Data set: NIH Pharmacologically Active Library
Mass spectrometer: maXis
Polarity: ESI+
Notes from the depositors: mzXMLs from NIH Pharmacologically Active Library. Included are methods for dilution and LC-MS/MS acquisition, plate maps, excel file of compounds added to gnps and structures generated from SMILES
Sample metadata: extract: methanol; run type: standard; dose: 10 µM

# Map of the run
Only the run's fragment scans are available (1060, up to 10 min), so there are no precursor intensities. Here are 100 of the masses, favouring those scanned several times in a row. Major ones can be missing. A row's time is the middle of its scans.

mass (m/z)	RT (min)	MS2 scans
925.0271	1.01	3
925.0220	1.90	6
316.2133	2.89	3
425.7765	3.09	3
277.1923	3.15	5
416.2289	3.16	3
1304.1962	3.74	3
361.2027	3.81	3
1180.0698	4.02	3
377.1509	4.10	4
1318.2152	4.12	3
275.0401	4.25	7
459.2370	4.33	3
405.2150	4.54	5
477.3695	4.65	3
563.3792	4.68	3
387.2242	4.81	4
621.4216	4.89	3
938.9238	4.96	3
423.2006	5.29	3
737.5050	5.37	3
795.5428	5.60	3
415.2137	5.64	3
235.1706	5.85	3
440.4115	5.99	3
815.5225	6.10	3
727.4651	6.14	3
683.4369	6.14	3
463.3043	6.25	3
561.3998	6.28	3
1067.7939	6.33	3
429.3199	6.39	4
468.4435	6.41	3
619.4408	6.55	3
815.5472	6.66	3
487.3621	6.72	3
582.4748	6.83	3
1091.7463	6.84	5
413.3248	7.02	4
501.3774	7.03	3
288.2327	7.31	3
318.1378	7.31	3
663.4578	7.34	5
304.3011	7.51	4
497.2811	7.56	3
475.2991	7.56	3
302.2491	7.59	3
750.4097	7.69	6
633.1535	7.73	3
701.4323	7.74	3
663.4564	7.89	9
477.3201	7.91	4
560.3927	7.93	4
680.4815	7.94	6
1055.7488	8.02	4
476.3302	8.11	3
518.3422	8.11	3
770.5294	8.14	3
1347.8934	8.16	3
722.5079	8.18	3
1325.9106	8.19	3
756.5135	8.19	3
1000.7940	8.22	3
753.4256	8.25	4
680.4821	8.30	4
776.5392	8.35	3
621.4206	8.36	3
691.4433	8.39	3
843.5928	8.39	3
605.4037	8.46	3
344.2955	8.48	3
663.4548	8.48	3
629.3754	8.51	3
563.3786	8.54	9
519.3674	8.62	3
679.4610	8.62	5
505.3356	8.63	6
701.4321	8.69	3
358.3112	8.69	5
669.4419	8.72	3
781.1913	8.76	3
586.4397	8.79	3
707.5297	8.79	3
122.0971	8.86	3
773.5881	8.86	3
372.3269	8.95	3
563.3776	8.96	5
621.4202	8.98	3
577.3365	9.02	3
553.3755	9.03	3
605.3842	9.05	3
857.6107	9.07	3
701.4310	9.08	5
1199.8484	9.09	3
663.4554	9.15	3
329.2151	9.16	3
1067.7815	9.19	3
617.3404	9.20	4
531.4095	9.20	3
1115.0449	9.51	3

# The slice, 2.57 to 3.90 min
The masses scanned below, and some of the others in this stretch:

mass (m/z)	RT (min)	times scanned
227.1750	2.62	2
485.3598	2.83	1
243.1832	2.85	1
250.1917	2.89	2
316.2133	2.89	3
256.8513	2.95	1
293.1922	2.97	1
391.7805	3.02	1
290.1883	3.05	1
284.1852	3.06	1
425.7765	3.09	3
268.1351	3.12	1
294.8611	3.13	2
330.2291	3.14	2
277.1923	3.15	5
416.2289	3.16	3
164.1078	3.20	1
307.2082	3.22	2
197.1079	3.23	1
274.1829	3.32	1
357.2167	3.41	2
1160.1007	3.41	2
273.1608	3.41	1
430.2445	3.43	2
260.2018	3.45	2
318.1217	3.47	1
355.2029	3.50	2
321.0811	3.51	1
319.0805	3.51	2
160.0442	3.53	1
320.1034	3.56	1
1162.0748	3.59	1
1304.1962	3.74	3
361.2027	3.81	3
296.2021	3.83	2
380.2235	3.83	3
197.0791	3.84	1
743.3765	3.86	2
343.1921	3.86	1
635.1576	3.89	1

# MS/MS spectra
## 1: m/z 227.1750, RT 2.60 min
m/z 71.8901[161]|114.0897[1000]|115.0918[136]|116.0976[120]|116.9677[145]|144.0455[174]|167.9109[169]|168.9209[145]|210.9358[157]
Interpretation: Composition C12H23N2O2+; not identified further. This scan alone may not settle the call. Much of the strong signal is not assigned to this ion.

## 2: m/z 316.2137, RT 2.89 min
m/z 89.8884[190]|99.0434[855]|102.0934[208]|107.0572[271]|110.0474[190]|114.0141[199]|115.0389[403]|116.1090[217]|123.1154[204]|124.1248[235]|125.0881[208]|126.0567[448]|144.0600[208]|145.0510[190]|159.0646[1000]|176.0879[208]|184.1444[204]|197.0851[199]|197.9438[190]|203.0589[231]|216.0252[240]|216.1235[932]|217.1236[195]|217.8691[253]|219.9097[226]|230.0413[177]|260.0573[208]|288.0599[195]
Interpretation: Ion C16H30NO5+, likely [M+H]+ of C16H29NO5; structure open.

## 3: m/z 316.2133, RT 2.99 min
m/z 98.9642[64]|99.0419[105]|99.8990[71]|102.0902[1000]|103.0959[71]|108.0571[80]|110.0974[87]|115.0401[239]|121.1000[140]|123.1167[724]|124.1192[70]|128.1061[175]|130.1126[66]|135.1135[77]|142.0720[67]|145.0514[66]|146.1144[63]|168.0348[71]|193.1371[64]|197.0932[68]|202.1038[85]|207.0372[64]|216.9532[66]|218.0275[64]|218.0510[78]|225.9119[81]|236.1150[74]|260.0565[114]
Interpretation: Ion formula probably C16H30NO5+. This scan alone may not settle the call.
Annotated peaks: 128.1061 = C7H14NO+; 123.1167 = C9H15+; 121.1000 = C9H13+; 115.0401 = C5H7O3+; 110.0974 = C7H12N+; 102.0902 = C5H12NO+; 99.0419 = C5H7O2+
Possible structures (probability): 0.10 COC(=O)CCC(=O)OCCN1C(C)(C)CC(O)CC1(C)C as [M+H]+; 0.05 CCC=CC[N+](C)(CCOC)CCOC(=O)CCC(=O)OC as [M]+; 0.03 COC(=O)CCC(=O)OCCN1C(C)(C)CCC(O)C1(C)C as [M+H]+; 0.82 something else

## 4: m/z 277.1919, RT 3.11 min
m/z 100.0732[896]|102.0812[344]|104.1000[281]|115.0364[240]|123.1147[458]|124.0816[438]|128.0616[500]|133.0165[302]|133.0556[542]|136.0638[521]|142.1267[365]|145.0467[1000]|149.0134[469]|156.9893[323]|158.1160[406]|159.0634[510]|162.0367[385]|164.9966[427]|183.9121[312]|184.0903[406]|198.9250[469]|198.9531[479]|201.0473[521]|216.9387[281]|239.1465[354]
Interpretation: Ion formula probably C16H25N2O2+. This scan alone may not settle the call. Much of the strong signal is not assigned to this ion.

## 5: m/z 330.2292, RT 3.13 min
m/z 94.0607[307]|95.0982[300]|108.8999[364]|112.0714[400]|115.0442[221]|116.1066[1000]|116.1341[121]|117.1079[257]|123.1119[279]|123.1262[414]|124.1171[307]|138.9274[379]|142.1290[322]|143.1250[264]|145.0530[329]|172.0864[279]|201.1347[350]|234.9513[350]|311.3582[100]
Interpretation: Composition C17H32NO5+; not identified further. This scan alone may not settle the call. Much of the strong signal is not assigned to this ion.

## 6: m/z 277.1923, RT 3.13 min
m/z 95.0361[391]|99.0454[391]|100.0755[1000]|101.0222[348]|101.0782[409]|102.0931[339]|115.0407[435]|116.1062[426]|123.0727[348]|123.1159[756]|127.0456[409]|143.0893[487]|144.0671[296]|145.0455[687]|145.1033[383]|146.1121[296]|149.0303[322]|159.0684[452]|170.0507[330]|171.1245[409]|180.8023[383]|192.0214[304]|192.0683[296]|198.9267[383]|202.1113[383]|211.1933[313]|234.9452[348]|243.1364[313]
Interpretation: [M+H]+ of C16H24N2O2; best candidate, uncertain: Molindone, CCc1c(C)[nH]c2c1C(=O)C(CN1CCOCC1)CC2. Much of the strong signal is not assigned to this ion.

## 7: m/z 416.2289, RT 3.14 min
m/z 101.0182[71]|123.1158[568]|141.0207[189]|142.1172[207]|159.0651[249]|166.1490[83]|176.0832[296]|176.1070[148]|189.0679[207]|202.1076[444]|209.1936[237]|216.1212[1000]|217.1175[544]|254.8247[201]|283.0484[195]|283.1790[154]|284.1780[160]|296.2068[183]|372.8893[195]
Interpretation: Ion C20H34NO8+, likely [M+H]+ of C20H33NO8; structure open. This scan alone may not settle the call.
Annotated peaks: 296.2068 = C13H30NO6+; 216.1212 = C10H18NO4+; 202.1076 = C9H16NO4+; 189.0679 = C15H9+; 176.1070 = C11H14NO+; 159.0651 = C7H11O4+; 123.1158 = C9H15+
Possible structures for C20H33NO8 [M+H]+ (probability): 0.16 COC(=O)CCC(=O)OCCN1C(C)(C)CC(OC(=O)CCC(=O)O)CC1(C)C (in silico); 0.84 something else

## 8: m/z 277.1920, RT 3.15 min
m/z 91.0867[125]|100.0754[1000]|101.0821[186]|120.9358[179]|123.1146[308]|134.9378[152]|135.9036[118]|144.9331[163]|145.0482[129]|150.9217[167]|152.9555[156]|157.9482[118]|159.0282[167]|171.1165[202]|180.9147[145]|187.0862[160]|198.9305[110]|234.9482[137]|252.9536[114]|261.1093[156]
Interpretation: [M+H]+ of C16H24N2O2, probably Molindone, CCc1c(C)[nH]c2c1C(=O)C(CN1CCOCC1)CC2. Much of the strong signal is not assigned to this ion.

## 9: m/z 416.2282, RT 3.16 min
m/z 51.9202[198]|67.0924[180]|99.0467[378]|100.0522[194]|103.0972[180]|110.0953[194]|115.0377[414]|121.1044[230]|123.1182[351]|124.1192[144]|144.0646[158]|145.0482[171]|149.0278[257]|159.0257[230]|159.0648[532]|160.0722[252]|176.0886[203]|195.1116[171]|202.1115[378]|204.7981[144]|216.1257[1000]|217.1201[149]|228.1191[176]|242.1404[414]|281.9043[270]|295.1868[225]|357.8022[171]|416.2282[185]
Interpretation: Composition C20H34NO8+; not identified further. This scan alone may not settle the call. Much of the strong signal is not assigned to this ion.

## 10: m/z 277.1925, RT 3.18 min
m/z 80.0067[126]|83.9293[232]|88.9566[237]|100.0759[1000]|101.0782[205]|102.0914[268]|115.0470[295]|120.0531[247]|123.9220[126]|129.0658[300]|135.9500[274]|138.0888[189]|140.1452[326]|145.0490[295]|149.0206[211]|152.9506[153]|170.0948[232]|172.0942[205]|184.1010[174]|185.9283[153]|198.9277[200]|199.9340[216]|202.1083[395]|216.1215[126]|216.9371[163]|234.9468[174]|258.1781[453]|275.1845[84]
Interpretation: [M+H]+ of C16H24N2O2; best candidate, uncertain: Molindone, CCc1c(C)[nH]c2c1C(=O)C(CN1CCOCC1)CC2. Much of the strong signal is not assigned to this ion.

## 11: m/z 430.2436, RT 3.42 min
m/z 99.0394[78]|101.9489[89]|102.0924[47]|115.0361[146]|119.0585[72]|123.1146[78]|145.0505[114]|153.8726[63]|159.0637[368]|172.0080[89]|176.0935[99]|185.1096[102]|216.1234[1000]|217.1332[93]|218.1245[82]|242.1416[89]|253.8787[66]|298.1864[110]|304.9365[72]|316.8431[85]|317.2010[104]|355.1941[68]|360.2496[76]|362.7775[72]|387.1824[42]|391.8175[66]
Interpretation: [M+H]+ of C21H35NO8, probably COC(=O)CCC(=O)OCCN1C(C)(C)CC(OC(=O)CCC(=O)OC)CC1(C)C.
Annotated peaks: 298.1864 = C12H28NO7+; 216.1234 = C10H18NO4+; 172.0080 = C2H6NO8+; 159.0637 = C7H11O4+ (piece *CCOC(=O)CCC(=O)OC); 145.0505 = C6H9O4+ (piece *COC(=O)CCC(=O)OC); 123.1146 = C9H15+; 102.0924 = C5H12NO+
Possible structures for C21H35NO8 [M+H]+ (probability): 0.72 COC(=O)CCC(=O)OCCN1C(C)(C)CC(OC(=O)CCC(=O)OC)CC1(C)C; 0.28 something else

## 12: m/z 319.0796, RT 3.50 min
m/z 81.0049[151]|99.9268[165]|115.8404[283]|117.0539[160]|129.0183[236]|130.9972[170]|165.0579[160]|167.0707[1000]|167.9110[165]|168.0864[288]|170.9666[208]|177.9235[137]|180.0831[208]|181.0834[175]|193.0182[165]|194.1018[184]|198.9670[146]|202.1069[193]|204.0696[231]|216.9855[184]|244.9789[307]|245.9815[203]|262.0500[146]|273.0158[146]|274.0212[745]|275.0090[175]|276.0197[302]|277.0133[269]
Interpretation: [M+H]+ of C16H19BrN2; best candidate, uncertain: Brompheniramine, CN(C)CCC(c1ccc(Br)cc1)c1ccccn1. Much of the strong signal is not assigned to this ion.

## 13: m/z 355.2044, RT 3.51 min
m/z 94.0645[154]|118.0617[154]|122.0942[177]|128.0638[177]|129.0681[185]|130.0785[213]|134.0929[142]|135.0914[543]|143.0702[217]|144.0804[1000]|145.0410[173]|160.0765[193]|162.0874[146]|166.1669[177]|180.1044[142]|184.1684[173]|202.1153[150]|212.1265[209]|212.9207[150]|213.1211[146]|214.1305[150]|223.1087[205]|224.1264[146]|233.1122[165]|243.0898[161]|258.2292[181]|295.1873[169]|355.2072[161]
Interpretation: Ion formula probably C21H27N2O3+.
Annotated peaks: 224.1264 = C12H18NO3+; 213.1211 = C10H17N2O3+; 212.1265 = C11H18NO3+; 184.1684 = C11H22NO+; 160.0765 = C10H10NO+; 145.0410 = C8H5N2O+; 144.0804 = C10H10N+; 143.0702 = C7H11O3+; 135.0914 = C8H11N2+; 129.0681 = C10H9+; 122.0942 = C8H12N+; 94.0645 = C6H8N+

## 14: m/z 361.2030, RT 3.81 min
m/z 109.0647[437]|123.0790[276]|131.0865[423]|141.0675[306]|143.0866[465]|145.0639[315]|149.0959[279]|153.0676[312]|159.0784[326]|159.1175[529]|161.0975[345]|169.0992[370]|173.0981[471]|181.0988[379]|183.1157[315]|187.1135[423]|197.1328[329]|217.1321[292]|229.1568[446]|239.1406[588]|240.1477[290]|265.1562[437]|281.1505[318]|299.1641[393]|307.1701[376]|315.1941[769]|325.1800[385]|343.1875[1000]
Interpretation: Composition C21H29O5+; not identified further.
Annotated peaks: 343.1875 = C21H27O4+; 325.1800 = C21H25O3+; 315.1941 = C20H27O3+; 307.1701 = C21H23O2+; 299.1641 = C19H23O3+; 281.1505 = C19H21O2+; 265.1562 = C19H21O+; 239.1406 = C17H19O+; 229.1568 = C16H21O+; 197.1328 = C15H17+; 183.1157 = C14H15+; 181.0988 = C14H13+; 169.0992 = C13H13+; 161.0975 = C11H13O+; 159.1175 = C12H15+; 159.0784 = C11H11O+; 153.0676 = C12H9+; 149.0959 = C10H13O+; 145.0639 = C10H9O+; 143.0866 = C11H11+; 131.0865 = C10H11+; 123.0790 = C8H11O+; 109.0647 = C7H9O+

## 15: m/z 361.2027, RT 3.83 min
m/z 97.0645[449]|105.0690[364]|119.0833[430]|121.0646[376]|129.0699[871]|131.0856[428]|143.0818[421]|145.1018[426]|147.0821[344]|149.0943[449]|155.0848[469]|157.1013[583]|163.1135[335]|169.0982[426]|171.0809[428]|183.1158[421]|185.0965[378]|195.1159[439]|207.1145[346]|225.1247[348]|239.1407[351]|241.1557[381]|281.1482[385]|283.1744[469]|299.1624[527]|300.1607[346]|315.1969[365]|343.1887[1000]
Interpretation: Ion C21H29O5+, likely [M+H]+ of C21H28O5; structure open.
Annotated peaks: 343.1887 = C21H27O4+; 315.1969 = C20H27O3+; 299.1624 = C19H23O3+; 241.1557 = C17H21O+; 239.1407 = C17H19O+; 225.1247 = C16H17O+; 195.1159 = C15H15+; 185.0965 = C13H13O+; 183.1158 = C14H15+; 171.0809 = C12H11O+; 157.1013 = C12H13+; 155.0848 = C12H11+; 149.0943 = C10H13O+; 145.1018 = C11H13+; 131.0856 = C10H11+; 129.0699 = C10H9+; 121.0646 = C8H9O+; 119.0833 = C9H11+; 105.0690 = C8H9+; 97.0645 = C6H9O+

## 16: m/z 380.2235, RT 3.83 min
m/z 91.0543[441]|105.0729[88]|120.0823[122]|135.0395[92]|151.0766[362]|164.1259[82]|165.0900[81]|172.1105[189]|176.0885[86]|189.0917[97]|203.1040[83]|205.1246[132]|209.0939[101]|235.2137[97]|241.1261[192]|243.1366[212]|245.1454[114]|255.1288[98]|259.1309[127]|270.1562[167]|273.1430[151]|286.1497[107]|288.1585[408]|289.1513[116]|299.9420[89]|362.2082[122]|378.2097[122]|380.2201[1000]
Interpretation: [M+H]+ of C24H29NO3; best candidate, uncertain: donepezil, COc1cc2c(cc1OC)C(=O)C(CC1CCN(Cc3ccccc3)CC1)C2. Class: Piperidines.
Annotated peaks: 380.2201 = precursor; 362.2082 = C24H28NO2+; 288.1585 = C17H22NO3+; 259.1309 = C16H19O3+; 243.1366 = C16H19O2+; 209.0939 = C15H13O+; 203.1040 = C13H15O2+; 189.0917 = C12H13O2+; 172.1105 = C12H14N+; 165.0900 = C10H13O2+; 164.1259 = C7H18NO3+; 151.0766 = C9H11O2+; 120.0823 = C8H10N+; 91.0543 = C7H7+
Possible structures for C24H29NO3 [M+H]+ (probability): 0.61 donepezil, COc1cc2c(cc1OC)C(=O)C(CC1CCN(Cc3ccccc3)CC1)C2; 0.05 COc1ccc2c(c1OC)C(=O)C(CC1CCN(Cc3ccccc3)CC1)C2; 0.04 COc1cc2c(cc1OC)C(=O)C(CC1CCCN(Cc3ccccc3)C1)C2; 0.30 something else

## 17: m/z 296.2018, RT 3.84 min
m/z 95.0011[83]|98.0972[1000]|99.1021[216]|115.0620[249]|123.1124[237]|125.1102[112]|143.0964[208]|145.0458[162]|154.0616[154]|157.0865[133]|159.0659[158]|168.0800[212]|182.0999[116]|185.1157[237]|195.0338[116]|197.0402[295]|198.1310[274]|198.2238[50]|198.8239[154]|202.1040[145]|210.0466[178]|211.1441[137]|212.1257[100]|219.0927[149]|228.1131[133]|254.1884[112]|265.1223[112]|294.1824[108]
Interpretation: Ion formula probably C20H26NO+. Much of the strong signal is not assigned to this ion.

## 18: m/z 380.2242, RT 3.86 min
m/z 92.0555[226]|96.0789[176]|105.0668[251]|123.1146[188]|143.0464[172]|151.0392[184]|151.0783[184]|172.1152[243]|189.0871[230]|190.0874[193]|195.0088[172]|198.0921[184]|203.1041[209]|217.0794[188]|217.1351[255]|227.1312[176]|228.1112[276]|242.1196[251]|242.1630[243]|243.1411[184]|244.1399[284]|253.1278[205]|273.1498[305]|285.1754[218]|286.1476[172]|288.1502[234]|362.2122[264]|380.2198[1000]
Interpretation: [M+H]+ of C24H29NO3; best candidate, uncertain: donepezil, COc1cc2c(cc1OC)C(=O)C(CC1CCN(Cc3ccccc3)CC1)C2. Much of the strong signal is not assigned to this ion.

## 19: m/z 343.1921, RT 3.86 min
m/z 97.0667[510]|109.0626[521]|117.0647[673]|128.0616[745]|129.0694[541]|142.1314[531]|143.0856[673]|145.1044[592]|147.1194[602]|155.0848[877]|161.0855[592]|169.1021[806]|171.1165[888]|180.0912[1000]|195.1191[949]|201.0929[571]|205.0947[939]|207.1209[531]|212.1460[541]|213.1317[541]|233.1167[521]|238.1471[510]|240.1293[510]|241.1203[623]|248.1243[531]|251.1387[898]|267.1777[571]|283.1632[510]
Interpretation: Ion formula probably C21H27O4+. Another ion of the same compound would help confirm this. Much of the strong signal is not assigned to this ion.

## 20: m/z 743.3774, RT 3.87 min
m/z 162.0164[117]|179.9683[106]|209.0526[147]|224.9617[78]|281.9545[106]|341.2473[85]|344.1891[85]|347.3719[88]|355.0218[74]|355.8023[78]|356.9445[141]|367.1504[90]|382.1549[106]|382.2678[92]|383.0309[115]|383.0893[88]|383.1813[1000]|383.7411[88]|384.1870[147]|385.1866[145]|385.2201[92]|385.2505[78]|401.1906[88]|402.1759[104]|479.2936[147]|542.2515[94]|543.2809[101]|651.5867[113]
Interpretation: Comes out with scan 15, and together they fit one molecule, C21H28O5, as [M+H]+ there and [2M+Na]+ here. So this ion is probably C42H56NaO10+.

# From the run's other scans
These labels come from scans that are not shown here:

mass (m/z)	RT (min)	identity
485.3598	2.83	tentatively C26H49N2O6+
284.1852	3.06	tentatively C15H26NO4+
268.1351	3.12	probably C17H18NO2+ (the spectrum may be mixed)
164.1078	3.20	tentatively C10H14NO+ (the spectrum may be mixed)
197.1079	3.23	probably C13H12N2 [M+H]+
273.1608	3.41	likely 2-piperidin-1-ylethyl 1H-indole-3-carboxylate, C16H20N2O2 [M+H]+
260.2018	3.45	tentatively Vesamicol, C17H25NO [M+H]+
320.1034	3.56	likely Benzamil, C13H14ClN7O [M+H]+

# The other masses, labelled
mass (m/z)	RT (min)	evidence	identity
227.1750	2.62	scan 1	probably C12H23N2O2+ (the spectrum may be mixed)
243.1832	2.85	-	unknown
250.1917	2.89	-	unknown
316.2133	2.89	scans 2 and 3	probably C16H29NO5 [M+H]+
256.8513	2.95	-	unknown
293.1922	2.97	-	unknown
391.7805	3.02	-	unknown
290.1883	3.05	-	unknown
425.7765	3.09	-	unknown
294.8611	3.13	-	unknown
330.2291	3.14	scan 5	probably C17H32NO5+ (the spectrum may be mixed)
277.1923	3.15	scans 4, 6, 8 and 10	likely Molindone, C16H24N2O2 [M+H]+ (the spectrum may be mixed)
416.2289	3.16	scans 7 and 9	probably C20H33NO8 [M+H]+
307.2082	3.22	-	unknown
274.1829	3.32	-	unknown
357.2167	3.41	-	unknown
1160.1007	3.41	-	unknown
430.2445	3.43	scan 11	likely COC(=O)CCC(=O)OCCN1C(C)(C)CC(OC(=O)CCC(=O)OC)CC1(C)C, C21H35NO8 [M+H]+, usually a lab contaminant
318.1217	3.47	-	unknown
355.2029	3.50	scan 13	tentatively C21H27N2O3+
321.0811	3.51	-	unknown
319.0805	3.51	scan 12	tentatively Brompheniramine, C16H19BrN2 [M+H]+ (the spectrum may be mixed)
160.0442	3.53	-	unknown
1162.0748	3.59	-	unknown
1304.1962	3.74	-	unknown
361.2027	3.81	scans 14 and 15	probably C21H28O5 [M+H]+
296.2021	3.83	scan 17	tentatively C20H26NO+ (the spectrum may be mixed)
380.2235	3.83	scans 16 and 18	tentatively donepezil, C24H29NO3 [M+H]+
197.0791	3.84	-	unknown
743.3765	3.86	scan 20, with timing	probably [2M+Na]+ of the molecule that gives 361.2027 (C21H28O5)
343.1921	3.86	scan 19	tentatively C21H27O4+ (the spectrum may be mixed)
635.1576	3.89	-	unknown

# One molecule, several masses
- At 3.81 min, 2 masses probably come from one molecule, C21H28O5: 361.2027 [M+H]+ and 743.3765 [2M+Na]+.